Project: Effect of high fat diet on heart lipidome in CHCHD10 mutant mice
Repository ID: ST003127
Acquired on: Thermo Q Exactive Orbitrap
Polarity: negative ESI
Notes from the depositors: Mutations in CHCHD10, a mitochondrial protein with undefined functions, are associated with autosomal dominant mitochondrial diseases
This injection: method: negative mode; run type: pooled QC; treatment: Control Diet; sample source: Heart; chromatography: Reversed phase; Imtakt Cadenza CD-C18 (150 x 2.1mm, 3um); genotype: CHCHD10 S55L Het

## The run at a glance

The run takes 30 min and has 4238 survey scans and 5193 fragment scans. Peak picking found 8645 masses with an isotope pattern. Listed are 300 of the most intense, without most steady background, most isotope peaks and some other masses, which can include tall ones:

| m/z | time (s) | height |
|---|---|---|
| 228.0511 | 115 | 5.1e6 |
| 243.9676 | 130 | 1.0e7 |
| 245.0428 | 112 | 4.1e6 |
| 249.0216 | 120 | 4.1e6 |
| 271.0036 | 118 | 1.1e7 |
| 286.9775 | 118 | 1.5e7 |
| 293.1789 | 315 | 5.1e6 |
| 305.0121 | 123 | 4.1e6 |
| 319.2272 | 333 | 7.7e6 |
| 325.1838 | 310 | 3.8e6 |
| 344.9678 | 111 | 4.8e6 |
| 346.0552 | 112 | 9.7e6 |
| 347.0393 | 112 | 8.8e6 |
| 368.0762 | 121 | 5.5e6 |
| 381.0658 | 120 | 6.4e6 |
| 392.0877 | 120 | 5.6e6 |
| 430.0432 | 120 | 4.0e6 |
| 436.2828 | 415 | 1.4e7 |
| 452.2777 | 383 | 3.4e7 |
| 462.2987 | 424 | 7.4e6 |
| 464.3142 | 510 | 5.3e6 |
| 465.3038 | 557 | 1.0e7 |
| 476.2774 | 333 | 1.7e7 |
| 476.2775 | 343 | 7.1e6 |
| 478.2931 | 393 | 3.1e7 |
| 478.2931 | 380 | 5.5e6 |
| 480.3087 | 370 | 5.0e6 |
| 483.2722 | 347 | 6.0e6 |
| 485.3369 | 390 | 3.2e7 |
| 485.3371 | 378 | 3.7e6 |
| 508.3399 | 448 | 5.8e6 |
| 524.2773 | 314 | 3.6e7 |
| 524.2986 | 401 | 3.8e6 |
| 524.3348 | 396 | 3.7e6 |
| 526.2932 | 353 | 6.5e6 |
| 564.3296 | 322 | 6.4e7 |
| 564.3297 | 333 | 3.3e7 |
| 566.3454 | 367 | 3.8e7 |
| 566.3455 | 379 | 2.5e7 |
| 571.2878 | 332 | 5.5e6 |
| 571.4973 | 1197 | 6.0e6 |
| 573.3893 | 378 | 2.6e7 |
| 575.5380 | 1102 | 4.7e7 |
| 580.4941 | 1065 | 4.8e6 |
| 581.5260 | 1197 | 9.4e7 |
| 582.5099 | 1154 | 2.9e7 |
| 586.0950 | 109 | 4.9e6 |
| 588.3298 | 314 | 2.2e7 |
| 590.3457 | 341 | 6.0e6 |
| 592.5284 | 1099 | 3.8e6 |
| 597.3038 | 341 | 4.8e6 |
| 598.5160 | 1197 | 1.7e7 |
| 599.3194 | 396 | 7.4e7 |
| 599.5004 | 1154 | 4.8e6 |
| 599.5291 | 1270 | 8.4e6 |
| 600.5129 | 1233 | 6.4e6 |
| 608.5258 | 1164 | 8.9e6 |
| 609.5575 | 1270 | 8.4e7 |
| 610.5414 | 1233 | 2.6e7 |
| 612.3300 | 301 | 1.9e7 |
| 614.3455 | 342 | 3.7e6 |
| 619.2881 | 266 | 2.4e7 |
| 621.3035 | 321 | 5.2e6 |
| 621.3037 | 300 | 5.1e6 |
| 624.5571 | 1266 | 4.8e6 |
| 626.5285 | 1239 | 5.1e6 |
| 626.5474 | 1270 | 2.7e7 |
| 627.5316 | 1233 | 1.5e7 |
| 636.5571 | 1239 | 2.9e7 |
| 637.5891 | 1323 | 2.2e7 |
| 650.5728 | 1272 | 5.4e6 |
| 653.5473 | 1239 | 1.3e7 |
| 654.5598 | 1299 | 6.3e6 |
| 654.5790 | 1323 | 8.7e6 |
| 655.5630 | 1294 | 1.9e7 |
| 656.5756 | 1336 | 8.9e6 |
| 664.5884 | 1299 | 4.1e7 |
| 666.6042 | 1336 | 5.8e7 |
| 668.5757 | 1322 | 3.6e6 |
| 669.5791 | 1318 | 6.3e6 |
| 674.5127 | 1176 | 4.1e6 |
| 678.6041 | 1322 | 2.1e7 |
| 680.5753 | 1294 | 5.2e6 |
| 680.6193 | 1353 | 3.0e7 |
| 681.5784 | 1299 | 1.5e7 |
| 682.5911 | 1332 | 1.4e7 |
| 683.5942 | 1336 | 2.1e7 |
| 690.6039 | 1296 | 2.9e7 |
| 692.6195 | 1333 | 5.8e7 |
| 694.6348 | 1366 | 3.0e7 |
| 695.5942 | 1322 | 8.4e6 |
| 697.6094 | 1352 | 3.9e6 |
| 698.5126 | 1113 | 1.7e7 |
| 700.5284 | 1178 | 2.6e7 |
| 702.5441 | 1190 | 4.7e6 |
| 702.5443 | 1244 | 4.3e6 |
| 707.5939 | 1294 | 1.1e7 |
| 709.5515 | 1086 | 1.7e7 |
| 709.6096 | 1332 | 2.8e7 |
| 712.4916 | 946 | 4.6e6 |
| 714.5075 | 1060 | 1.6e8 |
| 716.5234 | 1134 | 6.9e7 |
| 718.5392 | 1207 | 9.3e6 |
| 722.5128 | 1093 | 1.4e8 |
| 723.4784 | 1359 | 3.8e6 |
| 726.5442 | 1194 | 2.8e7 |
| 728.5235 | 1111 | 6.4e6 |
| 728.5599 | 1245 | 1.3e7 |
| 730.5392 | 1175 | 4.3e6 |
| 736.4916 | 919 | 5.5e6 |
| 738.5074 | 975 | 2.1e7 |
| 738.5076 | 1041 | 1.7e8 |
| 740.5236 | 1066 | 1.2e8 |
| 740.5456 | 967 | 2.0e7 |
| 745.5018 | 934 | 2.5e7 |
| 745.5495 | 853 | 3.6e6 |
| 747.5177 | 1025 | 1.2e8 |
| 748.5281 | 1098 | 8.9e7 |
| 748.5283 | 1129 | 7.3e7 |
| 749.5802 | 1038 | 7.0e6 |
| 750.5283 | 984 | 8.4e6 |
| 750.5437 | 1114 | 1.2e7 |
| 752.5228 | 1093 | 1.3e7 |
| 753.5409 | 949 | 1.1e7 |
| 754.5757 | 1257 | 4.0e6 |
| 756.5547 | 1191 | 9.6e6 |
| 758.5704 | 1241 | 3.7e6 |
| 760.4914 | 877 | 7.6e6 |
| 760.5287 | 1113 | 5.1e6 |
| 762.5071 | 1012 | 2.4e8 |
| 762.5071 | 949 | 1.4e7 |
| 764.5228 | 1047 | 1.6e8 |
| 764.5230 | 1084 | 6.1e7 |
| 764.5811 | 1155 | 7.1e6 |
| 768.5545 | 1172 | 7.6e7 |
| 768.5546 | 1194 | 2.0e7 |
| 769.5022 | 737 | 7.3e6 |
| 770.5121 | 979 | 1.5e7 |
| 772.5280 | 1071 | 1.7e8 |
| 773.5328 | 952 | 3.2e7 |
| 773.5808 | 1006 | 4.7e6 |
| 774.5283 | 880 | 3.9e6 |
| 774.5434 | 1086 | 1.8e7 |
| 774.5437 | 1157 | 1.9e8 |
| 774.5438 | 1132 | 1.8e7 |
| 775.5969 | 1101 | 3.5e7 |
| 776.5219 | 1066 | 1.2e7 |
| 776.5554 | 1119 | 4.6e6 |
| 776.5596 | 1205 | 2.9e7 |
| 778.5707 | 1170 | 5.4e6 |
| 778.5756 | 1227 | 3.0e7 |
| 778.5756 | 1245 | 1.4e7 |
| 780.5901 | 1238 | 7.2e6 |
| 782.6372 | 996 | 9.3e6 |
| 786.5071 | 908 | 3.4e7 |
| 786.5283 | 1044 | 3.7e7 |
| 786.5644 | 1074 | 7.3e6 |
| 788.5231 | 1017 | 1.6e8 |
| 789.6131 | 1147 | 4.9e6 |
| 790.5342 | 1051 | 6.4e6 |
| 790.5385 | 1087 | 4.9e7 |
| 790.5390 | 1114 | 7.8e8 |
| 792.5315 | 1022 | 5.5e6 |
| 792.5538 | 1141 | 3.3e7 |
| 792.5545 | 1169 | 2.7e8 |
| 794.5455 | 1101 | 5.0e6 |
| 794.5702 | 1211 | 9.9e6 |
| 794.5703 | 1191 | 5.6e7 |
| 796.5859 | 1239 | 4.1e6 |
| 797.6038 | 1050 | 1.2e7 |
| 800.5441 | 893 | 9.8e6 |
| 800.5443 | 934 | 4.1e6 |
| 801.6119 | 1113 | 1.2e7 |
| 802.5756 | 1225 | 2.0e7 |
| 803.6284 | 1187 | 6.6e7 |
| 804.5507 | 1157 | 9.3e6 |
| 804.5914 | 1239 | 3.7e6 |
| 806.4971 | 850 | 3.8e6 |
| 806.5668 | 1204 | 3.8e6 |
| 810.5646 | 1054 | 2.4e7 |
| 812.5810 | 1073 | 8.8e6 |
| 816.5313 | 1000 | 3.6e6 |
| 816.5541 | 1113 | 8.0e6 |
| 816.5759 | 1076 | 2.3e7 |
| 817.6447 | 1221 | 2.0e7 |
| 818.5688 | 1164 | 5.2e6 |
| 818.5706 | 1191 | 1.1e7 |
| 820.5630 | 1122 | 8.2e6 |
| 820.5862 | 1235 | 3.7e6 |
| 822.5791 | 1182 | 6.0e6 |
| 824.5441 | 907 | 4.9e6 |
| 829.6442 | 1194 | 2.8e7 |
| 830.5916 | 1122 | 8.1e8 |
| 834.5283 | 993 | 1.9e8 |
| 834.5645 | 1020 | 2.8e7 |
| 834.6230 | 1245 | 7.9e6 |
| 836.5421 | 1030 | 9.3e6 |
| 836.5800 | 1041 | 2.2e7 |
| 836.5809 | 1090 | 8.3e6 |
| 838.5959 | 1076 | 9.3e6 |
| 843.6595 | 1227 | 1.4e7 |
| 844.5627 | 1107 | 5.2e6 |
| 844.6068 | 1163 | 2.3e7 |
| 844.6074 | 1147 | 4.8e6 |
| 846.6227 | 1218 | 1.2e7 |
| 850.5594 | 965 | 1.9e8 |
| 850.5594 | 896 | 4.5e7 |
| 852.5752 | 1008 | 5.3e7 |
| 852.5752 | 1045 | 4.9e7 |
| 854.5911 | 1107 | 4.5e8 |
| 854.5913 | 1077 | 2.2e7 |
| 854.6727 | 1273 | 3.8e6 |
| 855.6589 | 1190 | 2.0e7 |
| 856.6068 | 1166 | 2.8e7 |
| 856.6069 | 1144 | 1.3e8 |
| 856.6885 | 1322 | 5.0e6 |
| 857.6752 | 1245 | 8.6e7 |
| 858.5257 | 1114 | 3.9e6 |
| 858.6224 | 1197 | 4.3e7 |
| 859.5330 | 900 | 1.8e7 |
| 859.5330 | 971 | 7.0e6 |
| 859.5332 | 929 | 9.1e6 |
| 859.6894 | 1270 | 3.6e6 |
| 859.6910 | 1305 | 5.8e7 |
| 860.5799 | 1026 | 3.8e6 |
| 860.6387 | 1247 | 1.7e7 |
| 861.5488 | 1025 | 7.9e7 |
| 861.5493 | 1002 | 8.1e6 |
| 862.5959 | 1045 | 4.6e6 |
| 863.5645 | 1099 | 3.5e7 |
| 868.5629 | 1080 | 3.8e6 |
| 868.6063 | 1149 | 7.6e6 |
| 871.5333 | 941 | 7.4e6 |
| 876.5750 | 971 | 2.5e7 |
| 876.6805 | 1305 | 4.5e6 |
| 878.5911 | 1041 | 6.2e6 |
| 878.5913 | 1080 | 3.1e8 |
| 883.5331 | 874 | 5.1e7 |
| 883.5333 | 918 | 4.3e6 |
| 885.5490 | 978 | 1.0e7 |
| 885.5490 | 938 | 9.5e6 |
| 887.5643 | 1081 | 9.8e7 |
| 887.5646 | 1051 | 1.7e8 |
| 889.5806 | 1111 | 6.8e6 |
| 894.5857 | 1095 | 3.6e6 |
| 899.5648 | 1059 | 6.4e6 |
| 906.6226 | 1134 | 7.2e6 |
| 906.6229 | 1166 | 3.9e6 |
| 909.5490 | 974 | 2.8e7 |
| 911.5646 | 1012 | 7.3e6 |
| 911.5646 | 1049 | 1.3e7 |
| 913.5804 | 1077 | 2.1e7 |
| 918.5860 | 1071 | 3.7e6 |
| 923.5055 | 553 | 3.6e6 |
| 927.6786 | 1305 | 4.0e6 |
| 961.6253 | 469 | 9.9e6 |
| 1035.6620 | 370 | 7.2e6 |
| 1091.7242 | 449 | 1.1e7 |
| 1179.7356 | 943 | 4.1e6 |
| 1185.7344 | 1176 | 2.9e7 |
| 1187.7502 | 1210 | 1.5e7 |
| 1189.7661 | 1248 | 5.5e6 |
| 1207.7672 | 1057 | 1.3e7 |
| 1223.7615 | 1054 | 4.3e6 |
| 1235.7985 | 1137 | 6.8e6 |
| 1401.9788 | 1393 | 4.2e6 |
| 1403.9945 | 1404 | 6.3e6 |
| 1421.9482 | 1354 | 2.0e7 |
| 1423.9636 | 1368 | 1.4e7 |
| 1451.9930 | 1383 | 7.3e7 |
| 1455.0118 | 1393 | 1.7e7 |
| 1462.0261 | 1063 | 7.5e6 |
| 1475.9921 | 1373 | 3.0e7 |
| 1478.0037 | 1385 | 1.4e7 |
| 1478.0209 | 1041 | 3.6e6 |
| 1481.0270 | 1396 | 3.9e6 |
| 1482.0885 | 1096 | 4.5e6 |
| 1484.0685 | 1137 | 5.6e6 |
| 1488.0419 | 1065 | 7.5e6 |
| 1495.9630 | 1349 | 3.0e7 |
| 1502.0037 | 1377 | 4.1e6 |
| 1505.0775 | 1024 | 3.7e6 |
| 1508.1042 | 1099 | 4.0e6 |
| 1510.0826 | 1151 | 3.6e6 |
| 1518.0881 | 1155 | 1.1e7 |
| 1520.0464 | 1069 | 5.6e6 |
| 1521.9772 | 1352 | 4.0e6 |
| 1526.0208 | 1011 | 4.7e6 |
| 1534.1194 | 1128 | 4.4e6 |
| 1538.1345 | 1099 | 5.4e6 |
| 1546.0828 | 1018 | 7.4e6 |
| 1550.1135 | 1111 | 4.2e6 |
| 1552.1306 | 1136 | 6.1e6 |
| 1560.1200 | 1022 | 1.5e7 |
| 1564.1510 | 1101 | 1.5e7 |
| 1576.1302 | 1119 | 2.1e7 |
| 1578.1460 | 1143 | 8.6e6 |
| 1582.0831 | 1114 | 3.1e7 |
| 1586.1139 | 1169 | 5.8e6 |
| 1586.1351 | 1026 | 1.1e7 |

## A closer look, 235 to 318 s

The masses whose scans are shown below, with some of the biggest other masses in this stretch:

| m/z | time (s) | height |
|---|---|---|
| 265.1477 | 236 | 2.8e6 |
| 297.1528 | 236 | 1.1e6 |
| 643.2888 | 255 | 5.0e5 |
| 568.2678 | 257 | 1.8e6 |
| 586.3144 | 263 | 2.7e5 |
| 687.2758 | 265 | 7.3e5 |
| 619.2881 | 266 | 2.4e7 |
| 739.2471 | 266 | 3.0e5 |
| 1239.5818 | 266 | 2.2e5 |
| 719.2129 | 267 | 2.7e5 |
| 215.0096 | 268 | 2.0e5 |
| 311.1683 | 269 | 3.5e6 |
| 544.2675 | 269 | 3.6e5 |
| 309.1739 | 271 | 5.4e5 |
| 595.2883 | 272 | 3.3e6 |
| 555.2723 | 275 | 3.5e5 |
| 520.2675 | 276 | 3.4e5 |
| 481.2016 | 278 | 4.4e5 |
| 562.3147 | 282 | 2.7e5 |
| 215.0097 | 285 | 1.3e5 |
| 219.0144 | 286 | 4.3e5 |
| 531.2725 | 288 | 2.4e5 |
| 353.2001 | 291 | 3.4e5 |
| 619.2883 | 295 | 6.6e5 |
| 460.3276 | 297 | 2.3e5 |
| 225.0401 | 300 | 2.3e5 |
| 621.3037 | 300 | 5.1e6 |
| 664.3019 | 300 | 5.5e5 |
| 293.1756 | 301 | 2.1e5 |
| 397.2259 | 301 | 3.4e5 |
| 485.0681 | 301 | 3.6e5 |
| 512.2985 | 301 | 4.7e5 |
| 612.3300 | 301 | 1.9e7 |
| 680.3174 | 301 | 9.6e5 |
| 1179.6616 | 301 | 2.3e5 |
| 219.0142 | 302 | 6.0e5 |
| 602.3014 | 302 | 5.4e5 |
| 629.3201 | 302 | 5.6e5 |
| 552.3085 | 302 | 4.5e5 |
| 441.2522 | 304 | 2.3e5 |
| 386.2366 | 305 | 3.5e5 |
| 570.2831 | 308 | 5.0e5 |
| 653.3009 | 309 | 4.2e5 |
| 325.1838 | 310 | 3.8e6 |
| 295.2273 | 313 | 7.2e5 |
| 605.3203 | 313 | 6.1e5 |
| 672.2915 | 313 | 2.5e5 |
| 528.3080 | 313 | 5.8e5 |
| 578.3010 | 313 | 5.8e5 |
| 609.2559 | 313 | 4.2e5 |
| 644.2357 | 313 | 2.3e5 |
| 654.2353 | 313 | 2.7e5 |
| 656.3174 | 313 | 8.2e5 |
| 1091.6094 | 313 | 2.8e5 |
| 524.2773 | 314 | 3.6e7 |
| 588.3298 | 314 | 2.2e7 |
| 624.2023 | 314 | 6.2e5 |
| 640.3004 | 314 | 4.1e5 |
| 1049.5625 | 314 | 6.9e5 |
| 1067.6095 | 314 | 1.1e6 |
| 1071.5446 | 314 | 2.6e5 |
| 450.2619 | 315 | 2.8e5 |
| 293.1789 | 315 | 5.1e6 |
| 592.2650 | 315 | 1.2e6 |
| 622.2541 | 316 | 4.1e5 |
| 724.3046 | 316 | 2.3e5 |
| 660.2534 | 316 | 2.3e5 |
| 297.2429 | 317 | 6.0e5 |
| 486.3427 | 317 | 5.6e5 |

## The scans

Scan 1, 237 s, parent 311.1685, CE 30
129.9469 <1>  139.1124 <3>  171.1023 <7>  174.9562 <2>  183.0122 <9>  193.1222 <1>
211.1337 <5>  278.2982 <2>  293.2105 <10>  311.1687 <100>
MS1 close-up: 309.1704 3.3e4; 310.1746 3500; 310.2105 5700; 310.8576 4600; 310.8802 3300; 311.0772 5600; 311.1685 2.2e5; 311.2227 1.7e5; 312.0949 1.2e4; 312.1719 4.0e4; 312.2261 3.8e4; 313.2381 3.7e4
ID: Likely formula C17H28O3S ([M-H]-, ion C17H27O3S-). (p = 0.94). Class: Benzene and substituted derivatives.
Ranked candidates for C17H28O3S [M-H]-: 4-undecan-2-ylbenzenesulfonic acid, CCCCCCCCCC(C)c1ccc(S(=O)(=O)O)cc1 8% | 4-undecan-3-ylbenzenesulfonic acid, CCCCCCCCC(CC)c1ccc(S(=O)(=O)O)cc1 6% | not listed 86%
Peaks: 139.1124: C9H15O- (C8H12O2S lost) | 171.1023: C9H15O3- (C8H12S lost) | 183.0122: C8H7O3S- (C9H20 lost) | 211.1337: C12H19O3- (C5H8S lost) | 311.1687: C17H27O3S- precursor

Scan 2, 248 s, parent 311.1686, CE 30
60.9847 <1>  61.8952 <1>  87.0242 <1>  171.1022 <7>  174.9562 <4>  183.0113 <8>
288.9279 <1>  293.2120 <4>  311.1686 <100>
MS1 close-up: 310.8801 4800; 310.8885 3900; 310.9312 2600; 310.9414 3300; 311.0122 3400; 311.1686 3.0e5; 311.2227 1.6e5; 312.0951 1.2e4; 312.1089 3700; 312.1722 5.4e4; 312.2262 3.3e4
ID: Likely formula C17H28O3S ([M-H]-, ion C17H27O3S-). (p = 0.92). Class: Benzene and substituted derivatives.
Ranked candidates for C17H28O3S [M-H]-: 4-undecan-2-ylbenzenesulfonic acid, CCCCCCCCCC(C)c1ccc(S(=O)(=O)O)cc1 8% | 4-undecan-3-ylbenzenesulfonic acid, CCCCCCCCC(CC)c1ccc(S(=O)(=O)O)cc1 6% | not listed 86%
Peaks: 171.1022: C9H15O3- (C8H12S lost) | 183.0113: C8H7O3S- (C9H20 lost) | 311.1686: C17H27O3S- precursor

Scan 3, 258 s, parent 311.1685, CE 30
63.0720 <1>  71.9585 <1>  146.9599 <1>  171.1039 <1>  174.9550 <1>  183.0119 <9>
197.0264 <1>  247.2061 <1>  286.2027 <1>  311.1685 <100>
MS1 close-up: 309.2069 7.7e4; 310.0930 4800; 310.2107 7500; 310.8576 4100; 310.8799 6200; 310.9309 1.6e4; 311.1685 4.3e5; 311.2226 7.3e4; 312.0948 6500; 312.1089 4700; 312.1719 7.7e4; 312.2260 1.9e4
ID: Likely formula C17H28O3S ([M-H]-, ion C17H27O3S-). (p = 0.93). Class: Benzene and substituted derivatives. A better scan would help confirm this.
Ranked candidates for C17H28O3S [M-H]-: 4-undecan-3-ylbenzenesulfonic acid, CCCCCCCCC(CC)c1ccc(S(=O)(=O)O)cc1 11% | 4-undecan-6-ylbenzenesulfonic acid, CCCCCC(CCCCC)c1ccc(S(=O)(=O)O)cc1 10% | 4-undecan-2-ylbenzenesulfonic acid, CCCCCCCCCC(C)c1ccc(S(=O)(=O)O)cc1 6% | C11-LAS, CCCCCCC(CCCC)c1ccc(S(=O)(=O)O)cc1 4% | not listed 69%
Peaks: 183.0119: C8H7O3S- (C9H20 lost) | 247.2061: C17H27O- (O2S lost) | 311.1685: C17H27O3S- precursor

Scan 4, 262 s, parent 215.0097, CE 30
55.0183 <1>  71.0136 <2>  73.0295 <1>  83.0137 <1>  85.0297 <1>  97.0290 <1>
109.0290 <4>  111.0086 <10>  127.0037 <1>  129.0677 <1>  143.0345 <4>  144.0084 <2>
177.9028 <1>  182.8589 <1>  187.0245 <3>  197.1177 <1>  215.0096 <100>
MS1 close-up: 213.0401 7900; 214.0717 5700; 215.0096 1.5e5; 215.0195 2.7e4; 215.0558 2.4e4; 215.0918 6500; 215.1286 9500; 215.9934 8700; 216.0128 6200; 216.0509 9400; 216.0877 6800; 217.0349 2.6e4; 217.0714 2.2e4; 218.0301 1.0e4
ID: Likely formula C10H4N2O4 ([M-H]-, ion C10H3N2O4-).

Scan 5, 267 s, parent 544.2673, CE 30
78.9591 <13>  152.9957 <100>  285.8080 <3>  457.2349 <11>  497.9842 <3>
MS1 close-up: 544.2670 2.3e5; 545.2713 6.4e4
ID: Lipid LPS 20:4 (C26H44NO9P, [M-H]-); chains and positions are not fixed. (p = 0.94).
Peaks: 78.9591: O3P- | 152.9957: C3H6O5P- | 457.2349: C23H38O7P- (C3H5NO2 lost)

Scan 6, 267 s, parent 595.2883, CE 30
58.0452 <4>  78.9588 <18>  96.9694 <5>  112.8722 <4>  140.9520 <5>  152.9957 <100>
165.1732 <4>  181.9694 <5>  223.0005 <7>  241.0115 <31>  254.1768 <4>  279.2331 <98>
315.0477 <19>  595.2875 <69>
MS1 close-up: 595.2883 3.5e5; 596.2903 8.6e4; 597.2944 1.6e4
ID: Level 3: LPI 18:2 | C27H49O12P | [M-H]-. The chain is known only by its carbons and double bonds.
Peaks: 78.9588: O3P- | 96.9694: H2O4P- | 152.9957: C3H6O5P- | 223.0005: C6H8O7P- | 241.0115: C6H10O8P- | 279.2331: C18H31O2- | 315.0477: C9H16O10P- | 595.2875: C27H48O12P- precursor

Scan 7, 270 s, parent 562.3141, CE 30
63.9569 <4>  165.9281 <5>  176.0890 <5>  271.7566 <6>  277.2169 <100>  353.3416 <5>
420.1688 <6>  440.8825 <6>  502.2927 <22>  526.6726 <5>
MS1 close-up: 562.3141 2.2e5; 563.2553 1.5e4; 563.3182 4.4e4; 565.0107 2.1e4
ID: lysophosphatidylcholine; LPC 18:3; C26H48NO7P; [M+HCOO]-.
Peaks: 277.2169: C18H29O2- | 502.2927: C25H45NO7P- (C2H4O2 lost)

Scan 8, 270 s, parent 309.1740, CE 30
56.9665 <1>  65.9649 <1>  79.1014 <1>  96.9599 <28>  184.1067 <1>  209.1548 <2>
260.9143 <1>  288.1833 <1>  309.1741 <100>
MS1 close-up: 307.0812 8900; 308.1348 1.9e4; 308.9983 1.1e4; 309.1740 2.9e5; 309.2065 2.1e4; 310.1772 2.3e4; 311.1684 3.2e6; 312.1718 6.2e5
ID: Ranked ion formulas (unconfirmed): C14H29O5S- 0.66. The first would be C14H30O5S as [M-H]-. Under C14H29O5S-: assigned ions: 209.1548 C13H21O2-, 96.9599 HO4S-.

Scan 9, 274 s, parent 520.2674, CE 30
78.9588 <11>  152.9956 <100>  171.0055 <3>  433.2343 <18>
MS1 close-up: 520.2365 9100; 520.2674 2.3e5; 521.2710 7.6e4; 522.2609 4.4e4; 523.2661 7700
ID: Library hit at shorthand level: LPS 18:2 | C24H44NO9P | [M-H]-. The chain is known only by its carbons and double bonds.
Peaks: 78.9588: O3P- | 152.9956: C3H6O5P- | 171.0055: C3H8O6P- | 433.2343: C21H38O7P- (C3H5NO2 lost)

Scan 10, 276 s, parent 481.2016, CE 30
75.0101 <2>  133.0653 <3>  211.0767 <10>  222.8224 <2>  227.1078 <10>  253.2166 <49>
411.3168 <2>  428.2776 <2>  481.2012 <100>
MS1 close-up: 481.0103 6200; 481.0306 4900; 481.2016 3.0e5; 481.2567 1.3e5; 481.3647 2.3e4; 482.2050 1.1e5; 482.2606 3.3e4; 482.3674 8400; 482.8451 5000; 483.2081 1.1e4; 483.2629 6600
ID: Ion formula probably C31H29O5-.

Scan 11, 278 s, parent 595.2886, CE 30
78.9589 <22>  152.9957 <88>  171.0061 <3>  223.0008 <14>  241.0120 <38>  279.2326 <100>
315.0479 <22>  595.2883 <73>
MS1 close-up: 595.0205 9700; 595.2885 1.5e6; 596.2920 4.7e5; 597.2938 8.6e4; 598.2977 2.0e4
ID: [M-H]- of LPI 18:2, C27H49O12P (rule-based lipid annotation). The chain is known only by its carbons and double bonds.
Peaks: 78.9589: O3P- | 152.9957: C3H6O5P- | 223.0008: C6H8O7P- | 241.0120: C6H10O8P- | 279.2326: C18H31O2- | 315.0479: C9H16O10P- | 595.2883: C27H48O12P- precursor

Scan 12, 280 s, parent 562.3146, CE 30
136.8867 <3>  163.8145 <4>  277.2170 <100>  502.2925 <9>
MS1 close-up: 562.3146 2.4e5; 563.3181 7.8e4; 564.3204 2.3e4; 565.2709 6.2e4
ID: Likely the lipid LPC 18:3 (C26H48NO7P, [M+HCOO]-). A better scan would help confirm this. (p = 0.75).
Peaks: 277.2170: C18H29O2- | 502.2925: C25H45NO7P- (C2H4O2 lost)

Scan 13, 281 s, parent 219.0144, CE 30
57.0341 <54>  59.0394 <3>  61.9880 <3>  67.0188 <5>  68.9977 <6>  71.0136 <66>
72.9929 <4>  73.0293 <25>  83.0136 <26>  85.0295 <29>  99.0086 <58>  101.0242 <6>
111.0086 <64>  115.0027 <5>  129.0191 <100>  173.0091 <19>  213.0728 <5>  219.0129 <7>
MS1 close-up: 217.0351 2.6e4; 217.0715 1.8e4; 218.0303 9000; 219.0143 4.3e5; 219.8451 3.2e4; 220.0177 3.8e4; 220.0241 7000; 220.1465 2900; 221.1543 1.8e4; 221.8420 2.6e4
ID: Composition C7H7O8-; not identified further. (p = 0.99).
Peaks: 57.0341: C3H5O- (C4H2O7 lost) | 67.0188: C4H3O- (C3H4O7 lost) | 68.9977: C3HO2- (C4H6O6 lost) | 71.0136: C3H3O2- (C4H4O6 lost) | 73.0293: C3H5O2- (C4H2O6 lost) | 83.0136: C4H3O2- (C3H4O6 lost) | 85.0295: C4H5O2- (C3H2O6 lost) | 99.0086: C4H3O3- (C3H4O5 lost) | 101.0242: C4H5O3- (C3H2O5 lost) | 111.0086: C5H3O3- (C2H4O5 lost) | 115.0027: C4H3O4- (C3H4O4 lost) | 129.0191: C5H5O4- (C2H2O4 lost) | 173.0091: C6H5O6- (CH2O2 lost) | 219.0129: C7H7O8- precursor

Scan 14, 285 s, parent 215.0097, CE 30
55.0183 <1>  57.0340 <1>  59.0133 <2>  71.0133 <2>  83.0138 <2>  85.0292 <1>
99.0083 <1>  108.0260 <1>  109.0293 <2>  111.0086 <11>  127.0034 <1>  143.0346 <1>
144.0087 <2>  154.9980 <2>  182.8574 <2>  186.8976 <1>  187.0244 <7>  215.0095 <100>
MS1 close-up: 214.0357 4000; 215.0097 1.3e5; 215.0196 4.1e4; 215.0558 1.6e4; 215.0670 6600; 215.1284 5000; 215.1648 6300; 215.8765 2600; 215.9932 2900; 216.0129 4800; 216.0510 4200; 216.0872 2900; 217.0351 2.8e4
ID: Ion formula probably C10H3N2O4-.

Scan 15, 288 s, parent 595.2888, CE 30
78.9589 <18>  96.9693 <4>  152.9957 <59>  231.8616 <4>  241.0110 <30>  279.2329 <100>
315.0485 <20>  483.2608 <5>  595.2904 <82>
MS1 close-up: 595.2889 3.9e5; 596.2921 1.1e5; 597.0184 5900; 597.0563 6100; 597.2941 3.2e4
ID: lysophosphatidylinositol; LPI 18:2; C27H49O12P; [M-H]-.
Peaks: 78.9589: O3P- | 152.9957: C3H6O5P- | 241.0110: C6H10O8P- | 279.2329: C18H31O2- | 315.0485: C9H16O10P- | 483.2608: C25H39O9- | 595.2904: C27H48O12P- precursor

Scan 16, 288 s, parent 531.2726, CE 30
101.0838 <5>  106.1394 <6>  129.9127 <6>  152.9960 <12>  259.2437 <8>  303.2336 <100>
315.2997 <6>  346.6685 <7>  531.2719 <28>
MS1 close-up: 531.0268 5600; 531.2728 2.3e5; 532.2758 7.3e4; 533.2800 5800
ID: Tentatively the lipid LPG 20:4 (C26H45O9P, [M-H]-). (p = 0.54).
Peaks: 152.9960: C3H6O5P- | 259.2437: C19H31- | 303.2336: C20H31O2- | 531.2719: C26H44O9P- precursor

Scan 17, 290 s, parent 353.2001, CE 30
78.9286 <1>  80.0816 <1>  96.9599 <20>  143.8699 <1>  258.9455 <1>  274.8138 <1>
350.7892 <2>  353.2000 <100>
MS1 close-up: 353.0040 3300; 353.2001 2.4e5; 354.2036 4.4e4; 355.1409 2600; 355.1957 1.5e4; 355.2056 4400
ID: Ion formula probably C16H33O6S-. (p = 0.79).
Peaks: 96.9599: HO4S- | 353.2000: C16H33O6S- precursor

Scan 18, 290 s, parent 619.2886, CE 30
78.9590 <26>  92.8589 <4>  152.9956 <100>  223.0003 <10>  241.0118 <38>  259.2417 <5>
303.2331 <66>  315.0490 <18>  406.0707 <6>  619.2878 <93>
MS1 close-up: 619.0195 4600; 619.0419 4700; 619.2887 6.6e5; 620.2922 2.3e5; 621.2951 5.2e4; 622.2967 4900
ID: lysophosphatidylinositol; LPI 20:4; C29H49O12P; [M-H]-. The chain is known only by its carbons and double bonds.
Peaks: 78.9590: O3P- | 152.9956: C3H6O5P- | 223.0003: C6H8O7P- | 241.0118: C6H10O8P- | 303.2331: C20H31O2- | 315.0490: C9H16O10P- | 619.2878: C29H48O12P- precursor

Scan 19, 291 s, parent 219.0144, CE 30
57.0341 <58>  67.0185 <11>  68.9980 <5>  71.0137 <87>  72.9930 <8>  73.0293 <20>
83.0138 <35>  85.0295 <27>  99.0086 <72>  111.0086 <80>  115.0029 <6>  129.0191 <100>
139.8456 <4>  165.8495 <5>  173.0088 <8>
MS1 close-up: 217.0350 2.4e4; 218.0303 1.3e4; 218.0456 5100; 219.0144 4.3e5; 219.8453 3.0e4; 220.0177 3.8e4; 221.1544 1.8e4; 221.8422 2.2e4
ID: Composition C7H7O8-; not identified further. (p = 0.99).
Peaks: 57.0341: C3H5O- (C4H2O7 lost) | 67.0185: C4H3O- (C3H4O7 lost) | 68.9980: C3HO2- (C4H6O6 lost) | 71.0137: C3H3O2- (C4H4O6 lost) | 72.9930: C2HO3- (C5H6O5 lost) | 73.0293: C3H5O2- (C4H2O6 lost) | 83.0138: C4H3O2- (C3H4O6 lost) | 85.0295: C4H5O2- (C3H2O6 lost) | 99.0086: C4H3O3- (C3H4O5 lost) | 111.0086: C5H3O3- (C2H4O5 lost) | 115.0029: C4H3O4- (C3H4O4 lost) | 129.0191: C5H5O4- (C2H2O4 lost) | 173.0088: C6H5O6- (CH2O2 lost)

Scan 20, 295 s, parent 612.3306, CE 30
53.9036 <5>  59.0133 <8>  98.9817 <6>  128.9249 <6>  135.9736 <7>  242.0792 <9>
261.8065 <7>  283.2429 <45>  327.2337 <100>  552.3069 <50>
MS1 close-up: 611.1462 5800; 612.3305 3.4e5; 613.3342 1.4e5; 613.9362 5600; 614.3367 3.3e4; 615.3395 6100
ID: Level 3: LPC 22:6 | C30H50NO7P | [M+HCOO]-.
Peaks: 59.0133: C2H3O2- | 242.0792: C7H17NO6P- | 283.2429: C21H31- | 327.2337: C22H31O2-

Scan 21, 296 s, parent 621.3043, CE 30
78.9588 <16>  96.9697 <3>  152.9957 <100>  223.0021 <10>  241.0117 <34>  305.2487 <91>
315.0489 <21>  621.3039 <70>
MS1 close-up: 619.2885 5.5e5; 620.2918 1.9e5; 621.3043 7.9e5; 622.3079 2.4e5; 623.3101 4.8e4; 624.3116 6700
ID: lysophosphatidylinositol; LPI 20:3; C29H51O12P; [M-H]-.
Peaks: 78.9588: O3P- | 152.9957: C3H6O5P- | 223.0021: C6H8O7P- | 241.0117: C6H10O8P- | 305.2487: C20H33O2- | 315.0489: C9H16O10P- | 621.3039: C29H50O12P- precursor

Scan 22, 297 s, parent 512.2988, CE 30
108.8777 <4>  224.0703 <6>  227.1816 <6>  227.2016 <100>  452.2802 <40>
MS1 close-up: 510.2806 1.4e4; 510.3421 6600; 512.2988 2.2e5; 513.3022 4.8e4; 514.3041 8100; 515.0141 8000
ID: [M+HCOO]- of LPC 14:0, C22H46NO7P (rule-based lipid annotation). Branching and the place of the chain on the backbone are not determined.
Peaks: 227.2016: C14H27O2-

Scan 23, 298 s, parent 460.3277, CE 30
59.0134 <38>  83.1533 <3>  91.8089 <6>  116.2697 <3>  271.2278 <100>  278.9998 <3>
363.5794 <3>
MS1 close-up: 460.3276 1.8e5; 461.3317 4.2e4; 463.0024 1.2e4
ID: Composition C24H46NO7-; not identified further. (p = 0.97).
Peaks: 59.0134: C2H3O2- | 271.2278: C16H31O3- (C8H15NO4 lost)

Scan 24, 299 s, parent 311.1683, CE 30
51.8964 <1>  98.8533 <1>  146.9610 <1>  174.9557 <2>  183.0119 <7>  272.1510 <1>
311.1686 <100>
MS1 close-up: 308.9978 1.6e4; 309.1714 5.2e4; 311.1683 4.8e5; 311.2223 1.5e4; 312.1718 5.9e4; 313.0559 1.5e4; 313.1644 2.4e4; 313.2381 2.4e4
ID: Likely formula C17H28O3S ([M-H]-, ion C17H27O3S-). (p = 0.96). Class: Benzene and substituted derivatives.
Ranked candidates for C17H28O3S [M-H]-: 4-undecan-3-ylbenzenesulfonic acid, CCCCCCCCC(CC)c1ccc(S(=O)(=O)O)cc1 12% | 4-undecan-6-ylbenzenesulfonic acid, CCCCCC(CCCCC)c1ccc(S(=O)(=O)O)cc1 11% | 4-undecan-2-ylbenzenesulfonic acid, CCCCCCCCCC(C)c1ccc(S(=O)(=O)O)cc1 6% | C11-LAS, CCCCCCC(CCCC)c1ccc(S(=O)(=O)O)cc1 5% | not listed 66%
Peaks: 183.0119: C8H7O3S- (C9H20 lost) | 311.1686: C17H27O3S- precursor

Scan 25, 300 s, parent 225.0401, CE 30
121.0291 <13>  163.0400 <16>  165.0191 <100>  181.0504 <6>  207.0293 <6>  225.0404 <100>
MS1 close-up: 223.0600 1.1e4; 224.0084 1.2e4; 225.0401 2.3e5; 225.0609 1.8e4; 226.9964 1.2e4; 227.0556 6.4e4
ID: Composition C10H9O6-; not identified further. (p = 1.00).
Peaks: 121.0291: C7H5O2- (C3H4O4 lost) | 163.0400: C9H7O3- (CH2O3 lost) | 165.0191: C8H5O4- (C2H4O2 lost) | 181.0504: C9H9O4- (CO2 lost) | 207.0293: C10H7O5- (H2O lost) | 225.0404: C10H9O6- precursor

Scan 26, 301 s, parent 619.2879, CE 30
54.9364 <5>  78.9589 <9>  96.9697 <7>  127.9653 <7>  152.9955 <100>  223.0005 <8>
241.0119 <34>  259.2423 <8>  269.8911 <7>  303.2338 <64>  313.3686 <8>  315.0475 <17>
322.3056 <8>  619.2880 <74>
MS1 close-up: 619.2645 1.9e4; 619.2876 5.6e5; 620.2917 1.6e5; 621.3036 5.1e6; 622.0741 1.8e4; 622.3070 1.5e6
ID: Fragments are those of a lysophosphatidylinositol. Mass fits LPI 20:4, C29H49O12P, as [M-H]-. The chain is known only by its carbons and double bonds.
Peaks: 78.9589: O3P- | 96.9697: H2O4P- | 152.9955: C3H6O5P- | 223.0005: C6H8O7P- | 241.0119: C6H10O8P- | 259.2423: C19H31- | 315.0475: C9H16O10P- | 619.2880: C29H48O12P- precursor

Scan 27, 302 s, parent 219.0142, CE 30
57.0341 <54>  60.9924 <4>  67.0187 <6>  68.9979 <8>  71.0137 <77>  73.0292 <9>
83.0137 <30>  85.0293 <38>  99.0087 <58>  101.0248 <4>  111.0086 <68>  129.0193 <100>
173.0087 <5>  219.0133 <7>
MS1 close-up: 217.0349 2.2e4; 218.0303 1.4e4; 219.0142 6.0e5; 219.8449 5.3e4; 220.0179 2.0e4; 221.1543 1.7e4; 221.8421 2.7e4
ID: Composition C7H7O8-; not identified further. (p = 0.99).
Peaks: 57.0341: C3H5O- (C4H2O7 lost) | 60.9924: CHO3- (C6H6O5 lost) | 67.0187: C4H3O- (C3H4O7 lost) | 68.9979: C3HO2- (C4H6O6 lost) | 71.0137: C3H3O2- (C4H4O6 lost) | 73.0292: C3H5O2- (C4H2O6 lost) | 83.0137: C4H3O2- (C3H4O6 lost) | 85.0293: C4H5O2- (C3H2O6 lost) | 99.0087: C4H3O3- (C3H4O5 lost) | 101.0248: C4H5O3- (C3H2O5 lost) | 111.0086: C5H3O3- (C2H4O5 lost) | 129.0193: C5H5O4- (C2H2O4 lost) | 173.0087: C6H5O6- (CH2O2 lost) | 219.0133: C7H7O8- precursor

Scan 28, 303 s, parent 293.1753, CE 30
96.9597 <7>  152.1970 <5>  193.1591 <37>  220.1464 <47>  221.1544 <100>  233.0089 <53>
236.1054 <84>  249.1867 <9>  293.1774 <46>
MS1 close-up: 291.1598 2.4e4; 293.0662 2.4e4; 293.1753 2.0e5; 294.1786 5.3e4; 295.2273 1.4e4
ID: Likely formula C17H26O4 ([M-H]-, ion C17H25O4-). (p = 0.94).
Ranked candidates for C17H26O4 [M-H]-: CC(C)(C)C1=CC(O)(CCC(=O)O)C=C(C(C)(C)C)C1=O 17% | CCOC(=O)C1=CC(O)(C(C)(C)C)C(=O)C(C(C)(C)C)=C1 4% | (3,5-ditert-butyl-4-hydroxyphenyl) 3-hydroxypropanoate, CC(C)(C)c1cc(OC(=O)CCO)cc(C(C)(C)C)c1O 4% | not listed 75%
Peaks: 193.1591: C13H21O- (C4H4O3 lost) | 220.1464: C14H20O2-• | 221.1544: C14H21O2- (C3H4O2 lost) | 236.1054: C13H16O4-• | 249.1867: C16H25O2- (CO2 lost) | 293.1774: C17H25O4- precursor

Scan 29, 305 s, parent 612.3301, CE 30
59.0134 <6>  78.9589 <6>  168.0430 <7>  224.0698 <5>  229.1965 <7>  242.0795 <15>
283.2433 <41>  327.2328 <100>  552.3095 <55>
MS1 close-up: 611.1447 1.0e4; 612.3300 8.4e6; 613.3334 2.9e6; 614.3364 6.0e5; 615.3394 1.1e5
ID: LPC 22:6, C30H50NO7P, [M+HCOO]-; lysophosphatidylcholine by its class-specific fragments. The chain is known only by its carbons and double bonds.
Peaks: 59.0134: C2H3O2- | 78.9589: O3P- | 168.0430: C4H11NO4P- | 224.0698: C7H15NO5P- | 229.1965: C17H25- | 242.0795: C7H17NO6P- | 283.2433: C21H31- | 327.2328: C22H31O2- | 552.3095: C29H47NO7P- (C2H4O2 lost)

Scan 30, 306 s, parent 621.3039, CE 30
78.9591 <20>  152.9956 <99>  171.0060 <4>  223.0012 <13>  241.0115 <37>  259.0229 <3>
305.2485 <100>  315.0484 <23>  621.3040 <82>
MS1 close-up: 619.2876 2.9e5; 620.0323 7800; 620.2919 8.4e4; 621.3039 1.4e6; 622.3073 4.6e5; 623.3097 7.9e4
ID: Fragments are those of a lysophosphatidylinositol. Mass fits LPI 20:3, C29H51O12P, as [M-H]-.
Peaks: 78.9591: O3P- | 152.9956: C3H6O5P- | 223.0012: C6H8O7P- | 241.0115: C6H10O8P- | 305.2485: C20H33O2- | 315.0484: C9H16O10P- | 621.3040: C29H50O12P- precursor

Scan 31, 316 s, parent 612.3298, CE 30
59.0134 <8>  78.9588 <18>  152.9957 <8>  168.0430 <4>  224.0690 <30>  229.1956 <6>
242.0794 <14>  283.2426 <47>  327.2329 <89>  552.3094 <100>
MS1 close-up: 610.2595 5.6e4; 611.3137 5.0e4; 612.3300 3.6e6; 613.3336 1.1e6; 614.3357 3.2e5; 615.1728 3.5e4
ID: LPC 22:6, C30H50NO7P, [M+HCOO]-; lysophosphatidylcholine by its class-specific fragments. The chain is known only by its carbons and double bonds.
Peaks: 59.0134: C2H3O2- | 78.9588: O3P- | 152.9957: C3H6O5P- | 224.0690: C7H15NO5P- | 229.1956: C17H25- | 242.0794: C7H17NO6P- | 283.2426: C21H31- | 327.2329: C22H31O2- | 552.3094: C29H47NO7P- (C2H4O2 lost)

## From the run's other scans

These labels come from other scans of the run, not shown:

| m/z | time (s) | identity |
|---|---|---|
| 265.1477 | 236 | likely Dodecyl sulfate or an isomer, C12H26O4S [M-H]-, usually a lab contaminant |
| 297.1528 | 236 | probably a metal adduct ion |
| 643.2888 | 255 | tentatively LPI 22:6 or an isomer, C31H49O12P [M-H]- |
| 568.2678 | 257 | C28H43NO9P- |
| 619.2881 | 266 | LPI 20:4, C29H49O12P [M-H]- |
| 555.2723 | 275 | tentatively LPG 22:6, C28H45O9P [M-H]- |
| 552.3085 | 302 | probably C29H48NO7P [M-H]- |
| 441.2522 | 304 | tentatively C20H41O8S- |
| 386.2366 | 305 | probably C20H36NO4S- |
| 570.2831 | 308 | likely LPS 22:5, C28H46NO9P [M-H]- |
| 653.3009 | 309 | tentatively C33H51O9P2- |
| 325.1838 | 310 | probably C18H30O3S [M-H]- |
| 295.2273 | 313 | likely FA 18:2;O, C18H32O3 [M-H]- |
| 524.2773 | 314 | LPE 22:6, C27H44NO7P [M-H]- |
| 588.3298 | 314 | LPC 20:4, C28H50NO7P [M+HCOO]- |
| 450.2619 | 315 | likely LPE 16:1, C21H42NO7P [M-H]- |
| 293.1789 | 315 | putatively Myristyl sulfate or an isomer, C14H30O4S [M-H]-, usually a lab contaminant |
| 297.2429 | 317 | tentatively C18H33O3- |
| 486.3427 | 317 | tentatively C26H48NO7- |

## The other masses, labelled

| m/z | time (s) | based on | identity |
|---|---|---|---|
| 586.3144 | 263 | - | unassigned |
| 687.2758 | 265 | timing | probably [M-H+HCOONa]- of the molecule that gives 619.2881 (LPI 20:4) |
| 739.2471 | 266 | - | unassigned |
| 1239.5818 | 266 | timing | probably [2M-H]- of the molecule that gives 619.2881 (LPI 20:4) |
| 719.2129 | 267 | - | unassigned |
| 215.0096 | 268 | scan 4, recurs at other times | probably C10H4N2O4 [M-H]- (perhaps background, or a peak's tail) |
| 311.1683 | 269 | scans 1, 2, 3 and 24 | probably C17H28O3S [M-H]- |
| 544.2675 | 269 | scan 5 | LPS 20:4, C26H44NO9P [M-H]- |
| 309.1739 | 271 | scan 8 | unassigned |
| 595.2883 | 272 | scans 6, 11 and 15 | LPI 18:2, C27H49O12P [M-H]- |
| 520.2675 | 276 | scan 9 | putatively LPS 18:2, C24H44NO9P [M-H]- |
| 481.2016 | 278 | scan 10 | tentatively C31H29O5- |
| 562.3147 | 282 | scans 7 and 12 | LPC 18:3, C26H48NO7P [M+HCOO]- |
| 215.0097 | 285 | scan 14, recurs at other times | tentatively C10H3N2O4- (perhaps background, or a peak's tail) |
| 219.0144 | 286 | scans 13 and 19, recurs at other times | C7H7O8- (perhaps background, or a peak's tail) |
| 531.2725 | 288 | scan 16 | tentatively LPG 20:4, C26H45O9P [M-H]- |
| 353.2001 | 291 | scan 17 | tentatively C16H33O6S- |
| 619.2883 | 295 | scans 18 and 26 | LPI 20:4, C29H49O12P [M-H]- |
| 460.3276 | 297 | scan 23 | C24H46NO7- |
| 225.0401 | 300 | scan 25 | C10H9O6- |
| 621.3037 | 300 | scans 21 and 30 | LPI 20:3, C29H51O12P [M-H]- |
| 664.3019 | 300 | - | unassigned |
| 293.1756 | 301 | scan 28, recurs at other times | probably C17H26O4 [M-H]- (perhaps background, or a peak's tail) |
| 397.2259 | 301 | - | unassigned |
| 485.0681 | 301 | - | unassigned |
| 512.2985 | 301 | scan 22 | LPC 14:0, C22H46NO7P [M+HCOO]- |
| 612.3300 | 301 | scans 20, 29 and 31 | LPC 22:6, C30H50NO7P [M+HCOO]- |
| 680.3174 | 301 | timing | probably [M+HCOO+HCOONa]- of the molecule that gives 612.3300 (LPC 22:6) |
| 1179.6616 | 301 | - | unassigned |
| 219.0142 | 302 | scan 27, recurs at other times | C7H7O8- (perhaps background, or a peak's tail) |
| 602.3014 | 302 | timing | probably [M+Cl]- of the molecule that gives 612.3300 (LPC 22:6) |
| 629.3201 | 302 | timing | probably [M+NO3]- of the molecule that gives 612.3300 (LPC 22:6) |
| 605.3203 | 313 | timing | probably [M+NO3]- of the molecule that gives 588.3298 (LPC 20:4) |
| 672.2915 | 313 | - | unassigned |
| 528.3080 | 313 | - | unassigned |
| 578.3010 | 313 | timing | probably [M+Cl]- of the molecule that gives 588.3298 (LPC 20:4) |
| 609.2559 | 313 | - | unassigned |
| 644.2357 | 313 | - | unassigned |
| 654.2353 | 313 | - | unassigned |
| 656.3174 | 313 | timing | probably [M+HCOO+HCOONa]- of the molecule that gives 588.3298 (LPC 20:4) |
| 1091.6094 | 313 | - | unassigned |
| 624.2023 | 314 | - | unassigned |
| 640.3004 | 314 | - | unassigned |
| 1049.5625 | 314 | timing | probably [2M-H]- of the molecule that gives 524.2773 (LPE 22:6) |
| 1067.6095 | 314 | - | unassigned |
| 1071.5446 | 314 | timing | probably [2M+Na-2H]- of the molecule that gives 524.2773 (LPE 22:6) |
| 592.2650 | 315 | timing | probably [M-H+HCOONa]- of the molecule that gives 524.2773 (LPE 22:6) |
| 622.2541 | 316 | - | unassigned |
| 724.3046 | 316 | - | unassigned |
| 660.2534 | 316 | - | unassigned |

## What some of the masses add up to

- At 266 s, 3 masses probably come from one molecule, LPI 20:4 (C29H49O12P): 619.2881 [M-H]-, 687.2758 [M-H+HCOONa]- and 1239.5818 [2M-H]-.
- At 301 s, 4 masses probably come from one molecule, LPC 22:6 (C30H50NO7P): 612.3300 [M+HCOO]-, 602.3014 [M+Cl]-, 629.3201 [M+NO3]- and 680.3174 [M+HCOO+HCOONa]-.
- At 314 s, 4 masses probably come from one molecule, LPE 22:6 (C27H44NO7P): 524.2773 [M-H]-, 592.2650 [M-H+HCOONa]-, 1049.5625 [2M-H]- and 1071.5446 [2M+Na-2H]-.
- At 314 s, 4 masses probably come from one molecule, LPC 20:4 (C28H50NO7P): 588.3298 [M+HCOO]-, 578.3010 [M+Cl]-, 605.3203 [M+NO3]- and 656.3174 [M+HCOO+HCOONa]-.